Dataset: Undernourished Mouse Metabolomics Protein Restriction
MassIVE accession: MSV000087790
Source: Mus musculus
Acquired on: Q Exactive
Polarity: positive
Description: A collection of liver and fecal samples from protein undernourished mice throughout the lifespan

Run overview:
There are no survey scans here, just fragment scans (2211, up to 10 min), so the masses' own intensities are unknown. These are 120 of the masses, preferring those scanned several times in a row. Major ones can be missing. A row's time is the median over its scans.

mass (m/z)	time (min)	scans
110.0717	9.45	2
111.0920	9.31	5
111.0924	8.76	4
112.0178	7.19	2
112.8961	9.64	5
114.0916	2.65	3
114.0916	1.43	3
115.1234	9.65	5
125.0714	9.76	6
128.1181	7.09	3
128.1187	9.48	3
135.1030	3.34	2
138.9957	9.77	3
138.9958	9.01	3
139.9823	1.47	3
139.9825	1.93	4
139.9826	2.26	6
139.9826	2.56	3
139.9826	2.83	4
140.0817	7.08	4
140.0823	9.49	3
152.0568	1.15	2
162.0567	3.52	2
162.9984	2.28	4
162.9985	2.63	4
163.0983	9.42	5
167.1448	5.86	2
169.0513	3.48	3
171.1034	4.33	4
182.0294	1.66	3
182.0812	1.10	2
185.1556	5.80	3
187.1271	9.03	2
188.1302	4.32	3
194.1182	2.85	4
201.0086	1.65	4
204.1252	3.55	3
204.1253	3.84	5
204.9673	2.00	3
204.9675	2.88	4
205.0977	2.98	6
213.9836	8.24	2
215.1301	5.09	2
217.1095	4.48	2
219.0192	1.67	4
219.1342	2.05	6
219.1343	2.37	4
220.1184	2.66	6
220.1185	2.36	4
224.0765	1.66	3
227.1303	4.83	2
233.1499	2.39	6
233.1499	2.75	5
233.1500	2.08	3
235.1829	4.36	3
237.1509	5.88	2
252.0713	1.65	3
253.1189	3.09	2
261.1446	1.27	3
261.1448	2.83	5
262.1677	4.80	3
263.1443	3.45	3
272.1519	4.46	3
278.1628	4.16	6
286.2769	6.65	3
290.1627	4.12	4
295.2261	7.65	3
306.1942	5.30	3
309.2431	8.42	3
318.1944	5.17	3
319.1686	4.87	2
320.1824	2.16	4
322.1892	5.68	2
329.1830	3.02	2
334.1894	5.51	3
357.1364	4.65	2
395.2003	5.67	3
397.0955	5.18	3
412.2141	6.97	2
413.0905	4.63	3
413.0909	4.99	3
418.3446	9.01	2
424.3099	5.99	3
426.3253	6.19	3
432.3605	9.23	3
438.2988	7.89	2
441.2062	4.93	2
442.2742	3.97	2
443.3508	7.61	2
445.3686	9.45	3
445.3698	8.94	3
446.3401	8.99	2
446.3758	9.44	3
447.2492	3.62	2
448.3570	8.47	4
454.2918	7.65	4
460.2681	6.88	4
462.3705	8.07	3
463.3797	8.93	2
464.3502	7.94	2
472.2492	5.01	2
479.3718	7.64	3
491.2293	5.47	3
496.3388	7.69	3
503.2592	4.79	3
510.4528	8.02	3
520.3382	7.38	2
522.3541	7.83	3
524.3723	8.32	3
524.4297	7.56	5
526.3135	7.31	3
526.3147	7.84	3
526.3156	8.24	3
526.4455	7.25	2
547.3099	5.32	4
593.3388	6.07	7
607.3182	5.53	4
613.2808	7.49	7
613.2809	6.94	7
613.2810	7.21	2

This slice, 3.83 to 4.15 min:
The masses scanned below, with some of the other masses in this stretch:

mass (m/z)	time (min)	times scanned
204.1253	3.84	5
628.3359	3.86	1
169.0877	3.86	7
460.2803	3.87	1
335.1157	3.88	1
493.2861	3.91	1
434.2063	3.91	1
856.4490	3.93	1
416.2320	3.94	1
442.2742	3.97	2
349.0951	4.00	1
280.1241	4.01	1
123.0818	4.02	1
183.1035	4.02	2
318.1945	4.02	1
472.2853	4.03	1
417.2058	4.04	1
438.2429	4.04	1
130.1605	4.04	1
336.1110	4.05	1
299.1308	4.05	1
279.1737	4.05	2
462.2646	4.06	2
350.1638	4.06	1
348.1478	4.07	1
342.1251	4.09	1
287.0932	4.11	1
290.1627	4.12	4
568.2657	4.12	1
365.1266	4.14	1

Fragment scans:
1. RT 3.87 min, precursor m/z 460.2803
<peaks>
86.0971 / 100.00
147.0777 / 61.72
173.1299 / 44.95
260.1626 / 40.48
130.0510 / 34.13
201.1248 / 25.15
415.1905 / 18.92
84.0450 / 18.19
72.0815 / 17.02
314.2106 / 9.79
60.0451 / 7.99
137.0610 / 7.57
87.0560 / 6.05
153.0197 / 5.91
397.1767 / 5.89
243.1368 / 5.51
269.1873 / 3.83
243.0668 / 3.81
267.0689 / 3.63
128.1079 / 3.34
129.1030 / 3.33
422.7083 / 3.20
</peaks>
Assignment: C20H38N5O7+; most likely C20H37N5O7 as [M+H]+. No structure assigned.
Assigned peaks: 60.0451 = C2H6NO+; 72.0815 = C4H10N+; 84.0450 = C4H6NO+; 86.0971 = C5H12N+; 87.0560 = C3H7N2O+; 130.0510 = C5H8NO3+; 137.0610 = C8H9O2+; 147.0777 = C5H11N2O3+; 153.0197 = C7H5O4+; 173.1299 = C8H17N2O2+; 201.1248 = C9H17N2O3+; 260.1626 = C11H22N3O4+

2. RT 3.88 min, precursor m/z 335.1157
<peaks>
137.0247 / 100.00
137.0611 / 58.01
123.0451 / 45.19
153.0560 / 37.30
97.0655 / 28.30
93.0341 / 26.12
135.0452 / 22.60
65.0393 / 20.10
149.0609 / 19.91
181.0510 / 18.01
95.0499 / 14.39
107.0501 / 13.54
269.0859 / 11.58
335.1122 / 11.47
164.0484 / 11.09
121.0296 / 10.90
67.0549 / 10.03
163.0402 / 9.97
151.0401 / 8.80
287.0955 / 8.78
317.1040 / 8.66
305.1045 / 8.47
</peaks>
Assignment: C17H19O7+; most likely C17H18O7 as [M+H]+. No structure assigned.
Assigned peaks: 65.0393 = C5H5+; 67.0549 = C5H7+; 93.0341 = C6H5O+; 95.0499 = C6H7O+; 97.0655 = C6H9O+; 107.0501 = C7H7O+; 121.0296 = C7H5O2+; 123.0451 = C7H7O2+; 135.0452 = C8H7O2+; 137.0247 = C7H5O3+; 137.0611 = C8H9O2+; 149.0609 = C9H9O2+; 151.0401 = C8H7O3+; 153.0560 = C8H9O3+; 163.0402 = C9H7O3+; 181.0510 = C9H9O4+; 305.1045 = C16H17O6+; 317.1040 = C17H17O6+; 335.1122 = C17H19O7+ precursor
Candidates for C17H18O7 [M+H]+, with the chance of each: 0.19 COc1cc(CO)ccc1OC(CO)C(=O)c1ccc(O)c(O)c1 (in silico); 0.81 other

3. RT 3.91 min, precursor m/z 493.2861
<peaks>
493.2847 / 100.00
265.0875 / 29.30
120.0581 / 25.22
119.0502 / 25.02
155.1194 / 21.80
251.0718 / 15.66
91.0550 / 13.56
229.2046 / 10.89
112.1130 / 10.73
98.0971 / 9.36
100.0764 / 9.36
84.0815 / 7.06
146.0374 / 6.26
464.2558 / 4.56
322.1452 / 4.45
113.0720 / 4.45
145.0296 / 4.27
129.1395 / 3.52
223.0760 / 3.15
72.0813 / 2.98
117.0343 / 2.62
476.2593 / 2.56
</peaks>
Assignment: C28H37N4O4+; most likely C28H36N4O4 as [M+H]+. No structure assigned. A better scan would help confirm this.
Assigned peaks: 72.0813 = C4H10N+; 84.0815 = C5H10N+; 91.0550 = C7H7+; 98.0971 = C6H12N+; 100.0764 = C5H10NO+; 112.1130 = C7H14N+; 113.0720 = C5H9N2O+; 117.0343 = C8H5O+; 119.0502 = C8H7O+; 129.1395 = C7H17N2+; 145.0296 = C9H5O2+; 155.1194 = C8H15N2O+; 223.0760 = C15H11O2+; 229.2046 = C11H25N4O+; 251.0718 = C16H11O3+; 265.0875 = C17H13O3+; 322.1452 = C20H20NO3+; 464.2558 = C27H34N3O4+; 476.2593 = C28H34N3O4+; 493.2847 = C28H37N4O4+ precursor
Candidates for C28H36N4O4 [M+H]+, with the chance of each: 0.27 O=C1C2c3cc(ccc3OC2c2ccc(O)cc2)C2CC(O)=NCCCN1CCCCNCCCN2; 0.06 O=C1CC2NCCCCNCCCN(CCCN1)C(=O)C1c3cc2ccc3OC1c1ccc(O)cc1; 0.06 O=C1CC2NCCCNCCCCN(CCCN1)C(=O)C=Cc1ccc(O)c(c1)Oc1ccc2cc1; 0.05 O=C1CC2NCCCNCCCCN(CCCN1)C(=O)C1c3c(cccc32)OC1c1ccc(O)cc1; 0.56 other

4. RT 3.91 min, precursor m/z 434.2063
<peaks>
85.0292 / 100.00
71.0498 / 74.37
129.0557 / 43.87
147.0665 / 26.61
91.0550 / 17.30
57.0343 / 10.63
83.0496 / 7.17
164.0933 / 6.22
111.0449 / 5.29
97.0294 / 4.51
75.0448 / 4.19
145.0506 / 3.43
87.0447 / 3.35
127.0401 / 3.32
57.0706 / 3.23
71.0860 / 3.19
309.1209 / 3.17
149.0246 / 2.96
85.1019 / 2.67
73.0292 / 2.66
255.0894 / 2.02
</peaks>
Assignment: C19H32NO10+; most likely C19H28O10 as [M+NH4]+. No structure assigned. Class: Organooxygen compounds.
Assigned peaks: 57.0343 = C3H5O+; 71.0498 = C4H7O+; 75.0448 = C3H7O2+; 83.0496 = C5H7O+; 85.0292 = C4H5O2+; 91.0550 = C7H7+; 97.0294 = C5H5O2+; 111.0449 = C6H7O2+; 129.0557 = C6H9O3+; 147.0665 = C6H11O4+; 164.0933 = C6H14NO4+
Candidates for C19H28O10 [M+NH4]+, with the chance of each: 0.15 hydrangeifolin I, CC1OC(OCC2OC(OCc3ccccc3)C(O)C(O)C2O)C(O)C(O)C1O; 0.12 CC1OC(OC2C(OCc3ccccc3)OC(CO)C(O)C2O)C(O)C(O)C1O; 0.73 other

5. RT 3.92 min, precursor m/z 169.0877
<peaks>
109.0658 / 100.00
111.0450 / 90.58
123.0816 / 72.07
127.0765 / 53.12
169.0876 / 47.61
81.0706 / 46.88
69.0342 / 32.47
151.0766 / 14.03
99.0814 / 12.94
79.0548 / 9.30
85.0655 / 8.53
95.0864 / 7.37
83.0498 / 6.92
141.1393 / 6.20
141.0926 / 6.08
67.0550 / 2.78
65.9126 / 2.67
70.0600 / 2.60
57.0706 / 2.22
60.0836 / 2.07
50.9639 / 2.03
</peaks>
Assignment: C9H13O3+; most likely C9H12O3 as [M+H]+. No structure assigned. A better scan would help confirm this.
Assigned peaks: 69.0342 = C4H5O+; 79.0548 = C6H7+; 81.0706 = C6H9+; 83.0498 = C5H7O+; 85.0655 = C5H9O+; 95.0864 = C7H11+; 99.0814 = C6H11O+; 109.0658 = C7H9O+; 111.0450 = C6H7O2+; 123.0816 = C8H11O+; 127.0765 = C7H11O2+; 141.0926 = C8H13O2+; 151.0766 = C9H11O2+; 169.0876 = C9H13O3+ precursor
Candidates for C9H12O3 [M+H]+, with the chance of each: 0.36 3-methyl-2-(3-oxobutyl)-2H-furan-5-one, CC(=O)CCC1OC(=O)C=C1C; 0.09 3,5-dimethyl-5-(2-oxopropyl)furan-2-one, CC(=O)CC1(C)C=C(C)C(=O)O1; 0.05 CC(=O)CCC1=C(C)COC1=O (in silico); 0.50 other

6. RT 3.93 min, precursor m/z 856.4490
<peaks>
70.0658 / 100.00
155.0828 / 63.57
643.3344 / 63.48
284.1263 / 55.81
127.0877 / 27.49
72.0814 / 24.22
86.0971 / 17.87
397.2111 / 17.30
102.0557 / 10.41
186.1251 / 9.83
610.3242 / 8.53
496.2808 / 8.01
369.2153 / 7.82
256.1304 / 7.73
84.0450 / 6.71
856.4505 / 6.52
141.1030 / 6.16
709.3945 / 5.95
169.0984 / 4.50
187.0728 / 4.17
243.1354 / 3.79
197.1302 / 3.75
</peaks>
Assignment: C37H62N9O14+; most likely C37H61N9O14 as [M+H]+. No structure assigned. A better scan would help confirm this.
Assigned peaks: 70.0658 = C4H8N+; 72.0814 = C4H10N+; 84.0450 = C4H6NO+; 86.0971 = C5H12N+; 102.0557 = C4H8NO2+; 127.0877 = C6H11N2O+; 141.1030 = C7H13N2O+; 155.0828 = C7H11N2O2+; 169.0984 = C8H13N2O2+; 186.1251 = C8H16N3O2+; 856.4505 = C37H62N9O14+ precursor

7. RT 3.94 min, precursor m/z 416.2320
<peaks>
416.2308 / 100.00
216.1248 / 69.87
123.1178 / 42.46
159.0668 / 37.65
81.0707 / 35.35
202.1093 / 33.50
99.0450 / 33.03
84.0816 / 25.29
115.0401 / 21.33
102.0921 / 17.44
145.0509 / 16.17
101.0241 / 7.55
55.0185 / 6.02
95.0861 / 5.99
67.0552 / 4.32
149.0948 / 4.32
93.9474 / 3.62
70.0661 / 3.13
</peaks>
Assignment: C20H34NO8+; most likely C20H33NO8 as [M+H]+. No structure assigned. A better scan would help confirm this.
Assigned peaks: 55.0185 = C3H3O+; 67.0552 = C5H7+; 70.0661 = C4H8N+; 81.0707 = C6H9+; 84.0816 = C5H10N+; 95.0861 = C7H11+; 99.0450 = C5H7O2+; 101.0241 = C4H5O3+; 102.0921 = C5H12NO+; 115.0401 = C5H7O3+; 123.1178 = C9H15+; 145.0509 = C6H9O4+; 149.0948 = C10H13O+; 159.0668 = C7H11O4+; 202.1093 = C9H16NO4+; 216.1248 = C10H18NO4+; 416.2308 = C20H34NO8+ precursor

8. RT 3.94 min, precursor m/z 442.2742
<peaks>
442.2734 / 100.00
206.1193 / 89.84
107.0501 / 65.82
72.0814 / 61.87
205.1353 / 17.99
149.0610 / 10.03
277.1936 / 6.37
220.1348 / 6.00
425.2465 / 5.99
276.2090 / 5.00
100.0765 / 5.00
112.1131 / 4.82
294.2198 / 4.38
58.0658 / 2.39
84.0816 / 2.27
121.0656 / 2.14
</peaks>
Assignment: C25H36N3O4+; most likely C25H35N3O4 as [M+H]+. No structure assigned. Class: Phenols.
Assigned peaks: 72.0814 = C4H10N+; 100.0765 = C5H10NO+; 107.0501 = C7H7O+; 112.1131 = C7H14N+; 149.0610 = C9H9O2+; 205.1353 = C12H17N2O+; 206.1193 = C12H16NO2+; 220.1348 = C13H18NO2+; 276.2090 = C16H26N3O+; 425.2465 = C25H33N2O4+; 442.2734 = C25H36N3O4+ precursor
Candidates for C25H35N3O4 [M+H]+, with the chance of each: 0.17 NCCCCN(CCCNC(=O)CCc1ccc(O)cc1)C(=O)CCc1ccc(O)cc1 (in silico); 0.03 O=C(CCc1ccc(O)cc1)NCCCCNCCCNC(=O)CCc1ccc(O)cc1 (in silico); 0.80 other

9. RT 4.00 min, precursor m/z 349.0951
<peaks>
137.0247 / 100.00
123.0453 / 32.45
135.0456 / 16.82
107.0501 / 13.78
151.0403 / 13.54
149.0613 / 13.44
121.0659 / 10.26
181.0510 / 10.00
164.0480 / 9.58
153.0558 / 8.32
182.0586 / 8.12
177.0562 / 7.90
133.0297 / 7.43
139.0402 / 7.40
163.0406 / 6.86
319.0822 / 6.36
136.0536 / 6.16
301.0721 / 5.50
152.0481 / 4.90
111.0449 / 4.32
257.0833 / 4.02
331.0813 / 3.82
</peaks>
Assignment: C17H17O8+; most likely C17H16O8 as [M+H]+. No structure assigned. A better scan would help confirm this.
Assigned peaks: 107.0501 = C7H7O+; 111.0449 = C6H7O2+; 121.0659 = C8H9O+; 123.0453 = C7H7O2+; 133.0297 = C8H5O2+; 135.0456 = C8H7O2+; 137.0247 = C7H5O3+; 139.0402 = C7H7O3+; 149.0613 = C9H9O2+; 151.0403 = C8H7O3+; 153.0558 = C8H9O3+; 163.0406 = C9H7O3+; 177.0562 = C10H9O3+; 181.0510 = C9H9O4+; 257.0833 = C15H13O4+; 301.0721 = C16H13O6+; 319.0822 = C16H15O7+
Candidates for C17H16O8 [M+H]+, with the chance of each: 0.08 COc1cc(C(=O)O)ccc1OC(CO)C(=O)c1ccc(O)c(O)c1 (in silico); 0.04 crassifogenin C, O=C(c1ccc(O)c(O)c1)C(O)CC1(c2ccc(O)c(O)c2)OC1O; 0.88 other

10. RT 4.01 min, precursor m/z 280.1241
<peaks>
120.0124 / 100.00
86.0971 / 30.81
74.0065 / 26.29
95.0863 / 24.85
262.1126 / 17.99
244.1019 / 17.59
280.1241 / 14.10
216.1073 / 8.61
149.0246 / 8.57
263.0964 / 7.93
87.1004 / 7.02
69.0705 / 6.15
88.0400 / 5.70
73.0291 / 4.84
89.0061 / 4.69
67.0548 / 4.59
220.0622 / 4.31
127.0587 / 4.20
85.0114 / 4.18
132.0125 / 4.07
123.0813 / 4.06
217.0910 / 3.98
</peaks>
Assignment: C11H22NO5S+; most likely C11H21NO5S as [M+H]+. No structure assigned. Class: Carboxylic acids and derivatives.
Assigned peaks: 67.0548 = C5H7+; 69.0705 = C5H9+; 73.0291 = C3H5O2+; 74.0065 = C2H4NS+; 85.0114 = C4H5S+; 86.0971 = C5H12N+; 88.0400 = C3H6NO2+; 89.0061 = C3H5OS+; 95.0863 = C7H11+; 120.0124 = C3H6NO2S+; 123.0813 = C8H11O+; 127.0587 = C7H11S+; 132.0125 = C4H6NO2S+; 149.0246 = C8H5O3+; 216.1073 = C10H18NO2S+; 220.0622 = C8H14NO4S+; 244.1019 = C11H18NO3S+; 262.1126 = C11H20NO4S+; 263.0964 = C11H19O5S+; 280.1241 = C11H22NO5S+ precursor
Candidates for C11H21NO5S [M+H]+, with the chance of each: 0.15 CCCCCC(O)C(SCC(N)C(=O)O)C(=O)O (in silico); 0.85 other

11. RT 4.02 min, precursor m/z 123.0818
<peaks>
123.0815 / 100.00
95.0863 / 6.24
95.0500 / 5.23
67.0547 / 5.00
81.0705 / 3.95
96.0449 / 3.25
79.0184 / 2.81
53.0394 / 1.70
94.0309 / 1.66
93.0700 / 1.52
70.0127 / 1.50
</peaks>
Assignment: Ion formula probably C8H11O+. A better scan would help confirm this.
Assigned peaks: 53.0394 = C4H5+; 67.0547 = C5H7+; 79.0184 = C5H3O+; 81.0705 = C6H9+; 93.0700 = C7H9+; 95.0500 = C6H7O+; 95.0863 = C7H11+; 123.0815 = C8H11O+ precursor

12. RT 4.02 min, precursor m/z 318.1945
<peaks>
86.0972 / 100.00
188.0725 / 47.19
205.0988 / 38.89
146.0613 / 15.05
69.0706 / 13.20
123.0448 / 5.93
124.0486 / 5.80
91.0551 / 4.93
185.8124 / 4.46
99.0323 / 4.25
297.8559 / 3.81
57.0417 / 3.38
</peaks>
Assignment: Fragments with one fitting formula: 86.0972 C5H12N+, 69.0706 C5H9+. No confident formula. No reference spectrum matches.

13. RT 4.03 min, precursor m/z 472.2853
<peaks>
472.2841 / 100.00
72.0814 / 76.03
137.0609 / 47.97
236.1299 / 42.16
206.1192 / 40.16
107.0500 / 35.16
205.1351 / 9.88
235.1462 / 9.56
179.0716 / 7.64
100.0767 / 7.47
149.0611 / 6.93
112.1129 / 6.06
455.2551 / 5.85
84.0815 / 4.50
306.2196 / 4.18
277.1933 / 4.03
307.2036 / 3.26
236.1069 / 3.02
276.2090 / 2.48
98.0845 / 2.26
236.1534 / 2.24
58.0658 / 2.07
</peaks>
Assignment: C26H38N3O5+; most likely C26H37N3O5 as [M+H]+. No structure assigned. Class: Phenols. A better scan would help confirm this.
Assigned peaks: 72.0814 = C4H10N+; 84.0815 = C5H10N+; 100.0767 = C5H10NO+; 107.0500 = C7H7O+; 112.1129 = C7H14N+; 137.0609 = C8H9O2+; 149.0611 = C9H9O2+; 179.0716 = C10H11O3+; 205.1351 = C12H17N2O+; 206.1192 = C12H16NO2+; 236.1299 = C13H18NO3+; 455.2551 = C26H35N2O5+; 472.2841 = C26H38N3O5+ precursor
Candidates for C26H37N3O5 [M+H]+, with the chance of each: 0.10 COc1cc(CCC(=O)NCCCN(CCCCN)C(=O)CCc2ccc(O)cc2)ccc1O (in silico); 0.04 COc1cc(CCC(=O)N(CCCCN)CCCNC(=O)CCc2ccc(O)cc2)ccc1O (in silico); 0.86 other

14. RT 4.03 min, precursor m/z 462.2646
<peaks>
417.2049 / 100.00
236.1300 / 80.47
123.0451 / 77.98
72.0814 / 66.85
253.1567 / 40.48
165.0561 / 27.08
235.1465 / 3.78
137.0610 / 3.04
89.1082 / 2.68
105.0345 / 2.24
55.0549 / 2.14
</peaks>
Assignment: Losses from the precursor: C2H7N to 417.2049. Tentative formulas, best first: C29H36NO4+ 0.60. If right, neutral C29H35NO4, [M+H]+. If C29H36NO4+: fragments: 417.2049 C27H29O4+, 253.1567 C18H21O+, 236.1300 C13H18NO3+, 165.0561 C9H9O3+, 123.0451 C7H7O2+, 72.0814 C4H10N+. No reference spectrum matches.

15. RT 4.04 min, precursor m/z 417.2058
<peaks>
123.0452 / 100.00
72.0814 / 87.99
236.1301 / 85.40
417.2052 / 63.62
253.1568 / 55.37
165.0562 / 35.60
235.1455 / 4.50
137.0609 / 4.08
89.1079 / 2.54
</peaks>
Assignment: C22H29N2O6+; most likely C22H28N2O6 as [M+H]+. No structure assigned. Class: Phenols. A better scan would help confirm this.
Assigned peaks: 72.0814 = C4H10N+; 123.0452 = C7H7O2+; 137.0609 = C8H9O2+; 165.0562 = C9H9O3+; 235.1455 = C13H19N2O2+; 236.1301 = C13H18NO3+; 417.2052 = C22H29N2O6+ precursor
Candidates for C22H28N2O6 [M+H]+, with the chance of each: 0.16 O=C(CCc1ccc(O)c(O)c1)NCCCCNC(=O)CCc1ccc(O)c(O)c1 (in silico); 0.04 O=C(CCc1ccc(O)cc1O)NCCCCNC(=O)CCc1ccc(O)cc1O; 0.80 other

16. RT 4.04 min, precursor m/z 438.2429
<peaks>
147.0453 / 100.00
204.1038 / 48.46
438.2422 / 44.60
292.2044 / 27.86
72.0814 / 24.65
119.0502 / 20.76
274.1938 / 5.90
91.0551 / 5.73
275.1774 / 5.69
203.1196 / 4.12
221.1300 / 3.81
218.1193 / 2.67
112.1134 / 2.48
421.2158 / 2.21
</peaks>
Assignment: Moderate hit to Dicoumaroyl Spermidine, O=C(C=Cc1ccc(O)cc1)NCCCCNCCCNC(=O)C=Cc1ccc(O)cc1; C25H31N3O4 as [M+H]+. The formula is firmer than the structure. (Benzene and substituted derivatives).
Assigned peaks: 72.0814 = C4H10N+; 119.0502 = C8H7O+; 147.0453 = C9H7O2+; 203.1196 = C12H15N2O+; 204.1038 = C12H14NO2+; 218.1193 = C13H16NO2+; 221.1300 = C12H17N2O2+; 274.1938 = C16H24N3O+; 438.2422 = C25H32N3O4+ precursor

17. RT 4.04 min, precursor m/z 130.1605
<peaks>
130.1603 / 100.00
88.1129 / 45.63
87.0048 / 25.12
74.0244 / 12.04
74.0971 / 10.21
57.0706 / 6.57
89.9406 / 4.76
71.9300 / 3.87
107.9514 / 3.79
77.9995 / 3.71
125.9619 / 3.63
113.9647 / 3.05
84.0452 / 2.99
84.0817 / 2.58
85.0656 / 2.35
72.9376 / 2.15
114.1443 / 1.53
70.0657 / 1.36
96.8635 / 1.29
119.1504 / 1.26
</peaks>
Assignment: Ion formula C8H20N+; adduct and structure open. Class: Organonitrogen compounds. A better scan would help confirm this.
Assigned peaks: 57.0706 = C4H9+; 74.0971 = C4H12N+; 88.1129 = C5H14N+; 130.1603 = C8H20N+ precursor

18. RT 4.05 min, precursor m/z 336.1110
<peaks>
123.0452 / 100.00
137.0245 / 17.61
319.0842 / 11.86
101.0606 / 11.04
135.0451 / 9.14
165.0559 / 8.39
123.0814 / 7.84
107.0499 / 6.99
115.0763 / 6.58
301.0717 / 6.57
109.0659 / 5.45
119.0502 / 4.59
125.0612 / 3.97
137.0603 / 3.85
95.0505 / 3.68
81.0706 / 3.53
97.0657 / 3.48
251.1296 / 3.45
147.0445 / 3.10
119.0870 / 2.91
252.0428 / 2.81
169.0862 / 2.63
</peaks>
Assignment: C16H18NO7+; most likely C16H14O7 as [M+NH4]+. No structure assigned.
Assigned peaks: 101.0606 = C5H9O2+; 107.0499 = C7H7O+; 109.0659 = C7H9O+; 115.0763 = C6H11O2+; 119.0502 = C8H7O+; 123.0452 = C7H7O2+; 123.0814 = C8H11O+; 135.0451 = C8H7O2+; 137.0245 = C7H5O3+; 165.0559 = C9H9O3+; 301.0717 = C16H13O6+; 319.0842 = C16H15O7+

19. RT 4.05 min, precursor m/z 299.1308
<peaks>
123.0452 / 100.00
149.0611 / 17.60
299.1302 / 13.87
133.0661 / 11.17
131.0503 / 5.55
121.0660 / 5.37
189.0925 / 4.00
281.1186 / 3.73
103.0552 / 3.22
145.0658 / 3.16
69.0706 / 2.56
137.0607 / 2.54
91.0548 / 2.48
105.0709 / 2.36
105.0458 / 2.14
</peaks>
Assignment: Ion formula C18H19O4+; adduct and structure open.
Assigned peaks: 121.0660 = C8H9O+; 123.0452 = C7H7O2+; 131.0503 = C9H7O+; 133.0661 = C9H9O+; 149.0611 = C9H9O2+; 189.0925 = C12H13O2+; 299.1302 = C18H19O4+ precursor
Candidates, with the chance of each: 0.33 2',4'-Dihydroxy-3,7':4,8'-diepoxylign-7-ene, CC=Cc1ccc2c(c1)OC(c1ccc(O)cc1O)C(C)O2 as [M+H]+; 0.07 OCC(Cc1ccc(O)c(O)c1)C(CO)Cc1ccc(O)c(O)c1 as [M+H-2H2O]+; 0.60 other

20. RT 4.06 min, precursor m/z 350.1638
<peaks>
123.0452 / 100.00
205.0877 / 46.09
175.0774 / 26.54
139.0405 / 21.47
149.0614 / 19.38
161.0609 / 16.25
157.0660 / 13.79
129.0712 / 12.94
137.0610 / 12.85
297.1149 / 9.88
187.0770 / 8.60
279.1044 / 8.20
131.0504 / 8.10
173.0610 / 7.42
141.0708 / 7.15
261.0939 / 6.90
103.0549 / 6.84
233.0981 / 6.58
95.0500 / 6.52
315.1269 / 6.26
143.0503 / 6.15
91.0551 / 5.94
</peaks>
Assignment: C18H24NO6+; most likely C18H20O6 as [M+NH4]+. No structure assigned.
Assigned peaks: 91.0551 = C7H7+; 95.0500 = C6H7O+; 103.0549 = C8H7+; 123.0452 = C7H7O2+; 129.0712 = C10H9+; 131.0504 = C9H7O+; 137.0610 = C8H9O2+; 139.0405 = C7H7O3+; 141.0708 = C11H9+; 143.0503 = C10H7O+; 149.0614 = C9H9O2+; 157.0660 = C11H9O+; 161.0609 = C10H9O2+; 173.0610 = C11H9O2+; 175.0774 = C11H11O2+; 187.0770 = C12H11O2+; 205.0877 = C12H13O3+; 233.0981 = C17H13O+; 261.0939 = C18H13O2+; 279.1044 = C18H15O3+; 297.1149 = C18H17O4+; 315.1269 = C18H19O5+

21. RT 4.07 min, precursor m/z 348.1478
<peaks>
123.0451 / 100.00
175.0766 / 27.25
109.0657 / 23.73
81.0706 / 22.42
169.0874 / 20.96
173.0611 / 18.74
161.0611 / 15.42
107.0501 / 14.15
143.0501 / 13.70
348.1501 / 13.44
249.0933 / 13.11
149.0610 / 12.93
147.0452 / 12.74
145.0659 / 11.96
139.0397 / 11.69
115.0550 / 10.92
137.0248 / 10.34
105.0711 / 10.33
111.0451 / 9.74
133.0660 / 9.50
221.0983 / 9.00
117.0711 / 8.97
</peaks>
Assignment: Ion formula probably C18H22NO6+.
Assigned peaks: 81.0706 = C6H9+; 105.0711 = C8H9+; 107.0501 = C7H7O+; 109.0657 = C7H9O+; 111.0451 = C6H7O2+; 115.0550 = C9H7+; 117.0711 = C9H9+; 123.0451 = C7H7O2+; 133.0660 = C9H9O+; 137.0248 = C7H5O3+; 139.0397 = C7H7O3+; 143.0501 = C10H7O+; 145.0659 = C10H9O+; 147.0452 = C9H7O2+; 149.0610 = C9H9O2+; 161.0611 = C10H9O2+; 169.0874 = C9H13O3+; 173.0611 = C11H9O2+; 175.0766 = C11H11O2+; 221.0983 = C16H13O+; 249.0933 = C17H13O2+
Candidates for C18H18O6 [M+NH4]+, with the chance of each: 0.11 sesamin dicatechol, Oc1ccc(C2OCC3C(c4ccc(O)c(O)c4)OCC23)cc1O; 0.89 other

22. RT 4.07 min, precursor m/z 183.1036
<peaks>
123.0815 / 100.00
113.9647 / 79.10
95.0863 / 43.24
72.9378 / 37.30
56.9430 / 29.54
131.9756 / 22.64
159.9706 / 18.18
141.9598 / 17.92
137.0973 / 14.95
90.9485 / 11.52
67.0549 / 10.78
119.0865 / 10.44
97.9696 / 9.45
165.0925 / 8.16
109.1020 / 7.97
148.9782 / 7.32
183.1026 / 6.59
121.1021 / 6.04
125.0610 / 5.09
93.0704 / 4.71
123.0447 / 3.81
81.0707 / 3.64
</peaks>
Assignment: Ion formula probably C10H15O3+. A better scan would help confirm this. Some main peaks are unassigned, so the spectrum may be mixed.

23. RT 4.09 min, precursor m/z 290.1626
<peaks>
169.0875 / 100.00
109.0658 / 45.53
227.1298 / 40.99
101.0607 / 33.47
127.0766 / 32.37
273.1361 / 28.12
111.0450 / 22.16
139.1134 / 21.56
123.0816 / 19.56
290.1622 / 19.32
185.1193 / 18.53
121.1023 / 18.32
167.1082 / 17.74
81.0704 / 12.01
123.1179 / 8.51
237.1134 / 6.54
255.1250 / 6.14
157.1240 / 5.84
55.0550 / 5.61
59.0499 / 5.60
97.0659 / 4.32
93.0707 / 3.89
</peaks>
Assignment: Ion formula probably C13H24NO6+. A better scan would help confirm this.
Assigned peaks: 55.0550 = C4H7+; 59.0499 = C3H7O+; 81.0704 = C6H9+; 97.0659 = C6H9O+; 101.0607 = C5H9O2+; 109.0658 = C7H9O+; 111.0450 = C6H7O2+; 121.1023 = C9H13+; 123.0816 = C8H11O+; 123.1179 = C9H15+; 127.0766 = C7H11O2+; 139.1134 = C9H15O+; 157.1240 = C9H17O2+; 167.1082 = C10H15O2+; 169.0875 = C9H13O3+; 185.1193 = C10H17O3+; 227.1298 = C12H19O4+; 237.1134 = C13H17O4+; 255.1250 = C13H19O5+; 273.1361 = C13H21O6+; 290.1622 = C13H24NO6+ precursor

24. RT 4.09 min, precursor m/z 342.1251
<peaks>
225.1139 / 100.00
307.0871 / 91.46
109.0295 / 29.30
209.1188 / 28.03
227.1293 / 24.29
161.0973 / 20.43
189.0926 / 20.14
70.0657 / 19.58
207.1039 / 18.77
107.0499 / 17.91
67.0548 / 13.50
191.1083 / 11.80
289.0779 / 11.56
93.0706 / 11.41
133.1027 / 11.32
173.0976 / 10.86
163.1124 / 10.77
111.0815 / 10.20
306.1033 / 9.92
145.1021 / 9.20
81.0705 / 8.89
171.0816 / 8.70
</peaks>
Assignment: Ion formula probably C12H24NO8S+.
Assigned peaks: 67.0548 = C5H7+; 81.0705 = C6H9+; 93.0706 = C7H9+; 107.0499 = C7H7O+; 109.0295 = C6H5O2+; 111.0815 = C7H11O+; 133.1027 = C10H13+; 145.1021 = C11H13+; 161.0973 = C11H13O+; 163.1124 = C11H15O+; 171.0816 = C12H11O+; 189.0926 = C9H17O2S+; 191.1083 = C9H19O2S+; 207.1039 = C9H19O3S+; 209.1188 = C9H21O3S+; 225.1139 = C9H21O4S+; 289.0779 = C12H17O6S+; 306.1033 = C12H20NO6S+; 307.0871 = C12H19O7S+
Candidates for C12H20O8S [M+NH4]+, with the chance of each: 0.11 O=C(O)CCCCCCCC(=O)CC(C(=O)O)S(=O)(=O)O (in silico); 0.89 other

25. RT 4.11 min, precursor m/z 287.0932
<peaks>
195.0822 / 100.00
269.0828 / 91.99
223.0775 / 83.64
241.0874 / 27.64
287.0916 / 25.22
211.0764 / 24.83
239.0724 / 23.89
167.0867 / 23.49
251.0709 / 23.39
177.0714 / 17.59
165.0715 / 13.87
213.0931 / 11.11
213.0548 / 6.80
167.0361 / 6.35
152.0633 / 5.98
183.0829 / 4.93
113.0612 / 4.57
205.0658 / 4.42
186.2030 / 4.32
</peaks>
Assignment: Ion formula C16H15O5+; adduct and structure open.
Assigned peaks: 113.0612 = C6H9O2+; 165.0715 = C13H9+; 167.0361 = C8H7O4+; 167.0867 = C13H11+; 177.0714 = C14H9+; 195.0822 = C14H11O+; 205.0658 = C15H9O+; 211.0764 = C14H11O2+; 213.0548 = C13H9O3+; 213.0931 = C14H13O2+; 223.0775 = C15H11O2+; 239.0724 = C15H11O3+; 241.0874 = C15H13O3+; 251.0709 = C16H11O3+; 269.0828 = C16H13O4+; 287.0916 = C16H15O5+ precursor

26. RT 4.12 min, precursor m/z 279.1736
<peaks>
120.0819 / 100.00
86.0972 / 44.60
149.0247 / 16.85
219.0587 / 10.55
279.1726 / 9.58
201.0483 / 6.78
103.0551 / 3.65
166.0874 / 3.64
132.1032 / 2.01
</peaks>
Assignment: [M+H]+ of C15H22N2O3; a weak lead is H-Ile-Phe, CCC(C)C(N)C(=O)NC(Cc1ccccc1)C(=O)O or something close to it. A better scan would help confirm this.
Assigned peaks: 86.0972 = C5H12N+; 120.0819 = C8H10N+; 149.0247 = C8H5O3+; 279.1726 = C15H23N2O3+ precursor
Candidates for C15H22N2O3 [M+H]+, with the chance of each: 0.22 H-Ile-Phe, CCC(C)C(N)C(=O)NC(Cc1ccccc1)C(=O)O; 0.14 H-Leu-Phe-OH, CC(C)CC(N)C(=O)NC(Cc1ccccc1)C(=O)O; 0.64 other

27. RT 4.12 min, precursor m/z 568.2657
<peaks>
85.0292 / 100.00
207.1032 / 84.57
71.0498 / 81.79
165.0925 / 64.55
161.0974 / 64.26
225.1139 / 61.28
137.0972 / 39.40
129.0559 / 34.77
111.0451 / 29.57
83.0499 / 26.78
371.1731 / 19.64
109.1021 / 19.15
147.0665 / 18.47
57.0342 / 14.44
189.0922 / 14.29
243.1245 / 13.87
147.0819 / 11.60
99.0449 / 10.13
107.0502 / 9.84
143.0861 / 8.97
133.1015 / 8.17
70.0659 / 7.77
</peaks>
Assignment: C24H42NO14+; most likely C24H38O14 as [M+NH4]+. No structure assigned.
Assigned peaks: 57.0342 = C3H5O+; 71.0498 = C4H7O+; 83.0499 = C5H7O+; 85.0292 = C4H5O2+; 99.0449 = C5H7O2+; 107.0502 = C7H7O+; 109.1021 = C8H13+; 111.0451 = C6H7O2+; 129.0559 = C6H9O3+; 133.1015 = C10H13+; 137.0972 = C9H13O+; 143.0861 = C11H11+; 147.0665 = C6H11O4+; 147.0819 = C10H11O+; 161.0974 = C11H13O+; 165.0925 = C10H13O2+; 189.0922 = C12H13O2+; 207.1032 = C12H15O3+; 225.1139 = C12H17O4+; 243.1245 = C12H19O5+

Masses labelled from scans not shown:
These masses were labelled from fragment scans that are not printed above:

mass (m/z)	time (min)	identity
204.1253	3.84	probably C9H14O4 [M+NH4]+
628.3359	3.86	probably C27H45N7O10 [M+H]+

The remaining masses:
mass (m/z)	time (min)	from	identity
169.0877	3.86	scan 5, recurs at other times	probably C9H12O3 [M+H]+ (perhaps background, or a peak's tail)
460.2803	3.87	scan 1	probably C20H37N5O7 [M+H]+
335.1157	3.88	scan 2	probably C17H18O7 [M+H]+
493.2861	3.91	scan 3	probably C28H36N4O4 [M+H]+
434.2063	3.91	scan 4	probably C19H28O10 [M+NH4]+
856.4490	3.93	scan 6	probably C37H61N9O14 [M+H]+
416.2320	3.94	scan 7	probably C20H33NO8 [M+H]+
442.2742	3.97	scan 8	probably C25H35N3O4 [M+H]+
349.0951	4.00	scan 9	probably C17H16O8 [M+H]+
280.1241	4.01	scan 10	probably C11H21NO5S [M+H]+
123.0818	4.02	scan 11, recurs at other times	tentatively C8H11O+ (perhaps background, or a peak's tail)
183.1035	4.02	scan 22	tentatively C10H15O3+ (the spectrum may be mixed)
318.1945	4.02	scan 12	not assigned
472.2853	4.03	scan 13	probably C26H37N3O5 [M+H]+
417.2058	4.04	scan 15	probably C22H28N2O6 [M+H]+
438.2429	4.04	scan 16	tentatively Dicoumaroyl Spermidine or an isomer, C25H31N3O4 [M+H]+
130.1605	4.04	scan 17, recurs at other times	probably C8H20N+ (perhaps background, or a peak's tail)
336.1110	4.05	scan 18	probably C16H14O7 [M+NH4]+
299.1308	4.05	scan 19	C18H19O4+
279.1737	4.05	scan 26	tentatively H-Ile-Phe or an isomer, C15H22N2O3 [M+H]+
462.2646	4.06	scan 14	not assigned
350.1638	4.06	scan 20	probably C18H20O6 [M+NH4]+
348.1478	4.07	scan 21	tentatively C18H22NO6+
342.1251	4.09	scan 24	tentatively C12H24NO8S+
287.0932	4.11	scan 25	C16H15O5+
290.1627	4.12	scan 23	tentatively C13H24NO6+
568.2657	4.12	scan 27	probably C24H38O14 [M+NH4]+
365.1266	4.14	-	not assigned